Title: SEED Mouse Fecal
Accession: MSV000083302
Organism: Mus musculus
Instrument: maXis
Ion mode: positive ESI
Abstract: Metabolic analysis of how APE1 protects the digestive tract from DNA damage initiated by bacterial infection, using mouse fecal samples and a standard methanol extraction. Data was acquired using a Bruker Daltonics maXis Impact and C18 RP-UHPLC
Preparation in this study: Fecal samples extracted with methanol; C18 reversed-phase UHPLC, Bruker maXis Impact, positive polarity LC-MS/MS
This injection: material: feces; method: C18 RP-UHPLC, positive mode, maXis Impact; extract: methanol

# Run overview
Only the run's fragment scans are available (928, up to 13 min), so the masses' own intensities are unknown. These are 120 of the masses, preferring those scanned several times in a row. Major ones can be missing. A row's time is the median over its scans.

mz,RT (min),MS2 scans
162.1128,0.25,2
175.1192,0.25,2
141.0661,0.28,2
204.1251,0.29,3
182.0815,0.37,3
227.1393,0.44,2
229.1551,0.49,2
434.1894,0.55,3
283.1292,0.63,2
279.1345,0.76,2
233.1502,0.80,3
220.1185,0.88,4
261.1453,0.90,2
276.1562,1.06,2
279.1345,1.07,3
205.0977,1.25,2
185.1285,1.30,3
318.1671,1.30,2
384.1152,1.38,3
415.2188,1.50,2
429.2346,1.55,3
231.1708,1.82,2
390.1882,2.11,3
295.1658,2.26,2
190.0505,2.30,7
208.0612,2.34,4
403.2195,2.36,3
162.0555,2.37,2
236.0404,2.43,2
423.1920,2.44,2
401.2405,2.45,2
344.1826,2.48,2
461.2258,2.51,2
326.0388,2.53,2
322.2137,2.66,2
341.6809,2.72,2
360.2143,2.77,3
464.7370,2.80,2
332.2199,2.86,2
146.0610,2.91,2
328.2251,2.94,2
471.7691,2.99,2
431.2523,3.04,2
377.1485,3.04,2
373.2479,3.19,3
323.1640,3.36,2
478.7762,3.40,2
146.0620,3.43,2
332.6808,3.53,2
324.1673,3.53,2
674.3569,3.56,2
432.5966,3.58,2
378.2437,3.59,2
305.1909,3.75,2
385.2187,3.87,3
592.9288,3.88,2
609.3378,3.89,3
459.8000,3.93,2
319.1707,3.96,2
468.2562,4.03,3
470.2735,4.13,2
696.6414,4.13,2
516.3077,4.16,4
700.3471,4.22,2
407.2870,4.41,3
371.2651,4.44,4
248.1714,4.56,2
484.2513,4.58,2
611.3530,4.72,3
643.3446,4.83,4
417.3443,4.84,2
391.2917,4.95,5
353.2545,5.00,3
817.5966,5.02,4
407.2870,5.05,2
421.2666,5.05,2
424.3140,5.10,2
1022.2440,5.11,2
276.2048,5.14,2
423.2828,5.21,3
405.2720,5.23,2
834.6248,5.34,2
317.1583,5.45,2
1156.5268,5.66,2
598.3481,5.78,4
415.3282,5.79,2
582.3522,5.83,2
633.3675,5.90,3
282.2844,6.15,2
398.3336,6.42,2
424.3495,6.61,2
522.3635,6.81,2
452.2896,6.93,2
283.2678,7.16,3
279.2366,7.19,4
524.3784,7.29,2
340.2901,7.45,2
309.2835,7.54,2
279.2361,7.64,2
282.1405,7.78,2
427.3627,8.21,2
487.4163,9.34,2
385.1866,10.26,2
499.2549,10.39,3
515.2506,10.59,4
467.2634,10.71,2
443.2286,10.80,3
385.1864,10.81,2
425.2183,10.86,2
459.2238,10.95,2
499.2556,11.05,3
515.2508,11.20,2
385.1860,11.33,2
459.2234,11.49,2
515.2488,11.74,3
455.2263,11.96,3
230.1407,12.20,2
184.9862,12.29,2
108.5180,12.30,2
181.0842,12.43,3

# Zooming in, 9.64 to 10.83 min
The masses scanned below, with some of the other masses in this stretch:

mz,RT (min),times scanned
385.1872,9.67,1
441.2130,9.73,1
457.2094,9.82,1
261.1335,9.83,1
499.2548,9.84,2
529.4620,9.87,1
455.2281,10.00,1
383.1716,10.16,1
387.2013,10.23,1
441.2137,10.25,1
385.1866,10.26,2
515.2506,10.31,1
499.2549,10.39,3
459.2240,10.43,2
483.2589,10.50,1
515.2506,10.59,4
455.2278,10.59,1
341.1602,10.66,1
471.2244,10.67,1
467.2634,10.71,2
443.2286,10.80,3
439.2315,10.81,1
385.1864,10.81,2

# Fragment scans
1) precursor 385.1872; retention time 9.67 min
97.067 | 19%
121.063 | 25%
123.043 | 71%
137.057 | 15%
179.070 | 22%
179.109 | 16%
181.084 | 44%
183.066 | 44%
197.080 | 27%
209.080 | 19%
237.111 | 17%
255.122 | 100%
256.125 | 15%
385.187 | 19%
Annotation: Probably not a sample metabolite as such: calcium adduct ion, CaC17H33N2O3S+. (p = 0.59)

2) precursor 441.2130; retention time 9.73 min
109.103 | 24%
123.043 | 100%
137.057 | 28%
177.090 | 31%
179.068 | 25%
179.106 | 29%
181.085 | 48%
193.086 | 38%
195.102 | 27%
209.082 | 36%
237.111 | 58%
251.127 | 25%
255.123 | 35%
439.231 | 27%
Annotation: C20H34NaO9+; most likely C20H34O9 as [M+Na]+. No structure assigned. This scan alone may not settle the call. (p = 0.81).
Peaks:
  m/z 109.103 C8H13+
  m/z 137.057 C6H10NaO2+
  m/z 177.090 C9H14NaO2+
  m/z 179.068 C8H12NaO3+

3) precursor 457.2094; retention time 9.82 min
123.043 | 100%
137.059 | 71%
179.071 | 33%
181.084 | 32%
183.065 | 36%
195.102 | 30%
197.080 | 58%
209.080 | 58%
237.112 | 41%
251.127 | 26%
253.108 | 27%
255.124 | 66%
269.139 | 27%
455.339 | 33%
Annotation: C20H34NaO10+; most likely C20H34O10 as [M+Na]+. No structure assigned. This scan alone may not settle the call. (p = 0.80).
Peaks:
  m/z 181.084 C8H14NaO3+

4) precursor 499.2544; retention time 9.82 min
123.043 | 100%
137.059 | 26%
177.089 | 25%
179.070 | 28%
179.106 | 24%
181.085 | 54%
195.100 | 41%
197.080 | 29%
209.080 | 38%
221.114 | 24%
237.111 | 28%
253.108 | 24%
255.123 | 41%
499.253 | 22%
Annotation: Ranked ion formulas (unconfirmed): C23H40NaO10+, score 0.11.

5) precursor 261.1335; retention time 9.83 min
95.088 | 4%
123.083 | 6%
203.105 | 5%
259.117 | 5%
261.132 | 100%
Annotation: Ion formula probably C12H21O6+.

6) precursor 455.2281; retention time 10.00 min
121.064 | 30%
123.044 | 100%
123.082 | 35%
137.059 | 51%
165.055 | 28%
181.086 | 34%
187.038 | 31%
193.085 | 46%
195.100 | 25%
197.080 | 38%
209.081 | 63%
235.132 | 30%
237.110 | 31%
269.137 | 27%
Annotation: C21H36NaO9+; most likely C21H36O9 as [M+Na]+. No structure assigned. This scan alone may not settle the call. (p = 0.76).
Peaks:
  m/z 123.082 C8H11O+
  m/z 195.100 C9H16NaO3+
  m/z 237.110 C11H18NaO4+

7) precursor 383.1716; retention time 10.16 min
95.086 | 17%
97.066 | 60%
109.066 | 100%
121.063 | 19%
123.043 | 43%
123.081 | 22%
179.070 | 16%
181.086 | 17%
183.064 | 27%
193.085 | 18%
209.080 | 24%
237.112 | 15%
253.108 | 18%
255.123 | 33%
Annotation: Precursor loses C6H10O4 to 237.112. Ranked ion formulas (unconfirmed): C19H27O8+, score 0.51. The first would be C19H26O8 as [M+H]+. Assuming C19H27O8+: fragment formulas: 255.123 C13H19O5+, 253.108 C13H17O5+, 237.112 C13H17O4+, 209.080 C11H13O4+, 193.085 C11H13O3+, 183.064 C9H11O4+, 181.086 C10H13O3+, 179.070 C10H11O3+, 123.081 C8H11O+, 123.043 C7H7O2+, 121.063 C8H9O+, 109.066 C7H9O+, 97.066 C6H9O+, 95.086 C7H11+.

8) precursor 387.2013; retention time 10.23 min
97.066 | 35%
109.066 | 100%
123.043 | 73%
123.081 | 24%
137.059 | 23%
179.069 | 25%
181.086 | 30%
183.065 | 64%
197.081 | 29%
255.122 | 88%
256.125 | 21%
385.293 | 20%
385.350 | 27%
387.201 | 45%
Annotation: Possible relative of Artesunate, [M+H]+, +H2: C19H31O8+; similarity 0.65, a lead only.

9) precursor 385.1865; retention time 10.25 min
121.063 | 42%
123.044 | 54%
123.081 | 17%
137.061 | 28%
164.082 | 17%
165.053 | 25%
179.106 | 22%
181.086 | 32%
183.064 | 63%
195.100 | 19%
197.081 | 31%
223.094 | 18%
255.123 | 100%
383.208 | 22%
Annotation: Ion formula probably C17H30NaO8+. (p = 0.60).
Peaks:
  m/z 121.063 C6H10NaO+
  m/z 123.081 C8H11O+
  m/z 137.061 C8H9O2+
  m/z 183.064 C7H12NaO4+
  m/z 223.094 C10H16NaO4+

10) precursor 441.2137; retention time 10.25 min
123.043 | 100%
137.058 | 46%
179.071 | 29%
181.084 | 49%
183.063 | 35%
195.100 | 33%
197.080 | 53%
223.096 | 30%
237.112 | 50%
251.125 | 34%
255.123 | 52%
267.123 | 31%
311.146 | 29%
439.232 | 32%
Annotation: Ion formula probably C20H34NaO9+. This scan alone may not settle the call. (p = 0.75).
Peaks:
  m/z 137.058 C6H10NaO2+
  m/z 181.084 C8H14NaO3+
  m/z 183.063 C7H12NaO4+
  m/z 195.100 C9H16NaO3+
  m/z 251.125 C12H20NaO4+
  m/z 311.146 C14H24NaO6+

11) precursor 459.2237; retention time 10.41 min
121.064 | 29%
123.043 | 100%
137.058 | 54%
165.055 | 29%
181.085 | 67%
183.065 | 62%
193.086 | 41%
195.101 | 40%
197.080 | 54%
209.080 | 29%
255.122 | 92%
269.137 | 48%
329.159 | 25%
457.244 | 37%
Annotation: Ion formula probably C20H36NaO10+. This ion alone may not settle the call. (p = 0.66).
Peaks:
  m/z 123.043 C5H8NaO2+
  m/z 137.058 C6H10NaO2+
  m/z 165.055 C9H9O3+

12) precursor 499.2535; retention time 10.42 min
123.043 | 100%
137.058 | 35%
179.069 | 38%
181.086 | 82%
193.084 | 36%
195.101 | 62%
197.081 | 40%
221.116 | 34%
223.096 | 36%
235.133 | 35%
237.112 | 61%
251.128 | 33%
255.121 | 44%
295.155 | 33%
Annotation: Ion formula probably C23H40NaO10+. This scan alone may not settle the call. (p = 0.73).
Peaks:
  m/z 137.058 C6H10NaO2+
  m/z 193.084 C9H14NaO3+

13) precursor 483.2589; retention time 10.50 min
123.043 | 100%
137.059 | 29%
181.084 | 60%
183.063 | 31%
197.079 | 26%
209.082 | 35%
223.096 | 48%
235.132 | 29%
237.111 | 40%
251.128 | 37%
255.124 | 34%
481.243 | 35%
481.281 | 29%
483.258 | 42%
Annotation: Ranked ion formulas (unconfirmed): C23H40NaO9+, score 0.10.

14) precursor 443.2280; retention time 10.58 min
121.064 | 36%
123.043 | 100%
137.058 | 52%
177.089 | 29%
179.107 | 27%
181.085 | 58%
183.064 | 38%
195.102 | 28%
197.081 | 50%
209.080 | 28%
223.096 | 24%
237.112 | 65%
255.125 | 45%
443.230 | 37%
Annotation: Ion formula probably C20H36NaO9+. This ion alone may not settle the call. (p = 0.64).
Peaks:
  m/z 137.058 C6H10NaO2+
  m/z 177.089 C9H14NaO2+
  m/z 179.107 C11H15O2+
  m/z 255.125 C13H19O5+
  m/z 443.230 precursor

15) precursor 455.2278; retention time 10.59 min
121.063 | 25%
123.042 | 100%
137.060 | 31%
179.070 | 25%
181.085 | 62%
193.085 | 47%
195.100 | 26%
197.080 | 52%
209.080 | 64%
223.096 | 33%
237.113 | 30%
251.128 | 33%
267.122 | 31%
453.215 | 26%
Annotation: C21H36NaO9+; most likely C21H36O9 as [M+Na]+. No structure assigned. This scan alone may not settle the call. (p = 0.78).
Peaks:
  m/z 121.063 C6H10NaO+
  m/z 123.042 C5H8NaO2+
  m/z 195.100 C9H16NaO3+

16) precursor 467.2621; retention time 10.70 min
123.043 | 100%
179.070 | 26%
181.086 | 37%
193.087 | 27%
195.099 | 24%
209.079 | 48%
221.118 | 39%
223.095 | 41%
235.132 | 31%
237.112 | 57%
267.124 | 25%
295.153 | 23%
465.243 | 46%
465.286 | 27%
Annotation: Not annotated.

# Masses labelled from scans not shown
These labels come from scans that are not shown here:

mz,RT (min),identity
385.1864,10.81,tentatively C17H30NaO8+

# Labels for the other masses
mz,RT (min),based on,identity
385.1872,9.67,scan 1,probably a calcium adduct ion
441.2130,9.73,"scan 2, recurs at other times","probably C20H34O9 [M+Na]+ (perhaps background, or a peak's tail)"
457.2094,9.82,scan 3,probably C20H34O10 [M+Na]+
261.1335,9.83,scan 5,tentatively C12H21O6+
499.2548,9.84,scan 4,unknown
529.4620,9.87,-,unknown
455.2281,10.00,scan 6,probably C21H36O9 [M+Na]+
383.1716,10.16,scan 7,unknown
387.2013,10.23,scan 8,unknown
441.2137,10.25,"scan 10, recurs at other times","tentatively C20H34NaO9+ (perhaps background, or a peak's tail)"
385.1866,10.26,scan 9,tentatively C17H30NaO8+
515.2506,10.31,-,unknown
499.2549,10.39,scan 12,tentatively C23H40NaO10+
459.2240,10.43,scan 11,tentatively C20H36NaO10+
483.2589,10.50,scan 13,unknown
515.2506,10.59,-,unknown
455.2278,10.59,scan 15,probably C21H36O9 [M+Na]+
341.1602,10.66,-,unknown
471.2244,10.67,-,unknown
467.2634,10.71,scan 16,unknown
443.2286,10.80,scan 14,tentatively C20H36NaO9+
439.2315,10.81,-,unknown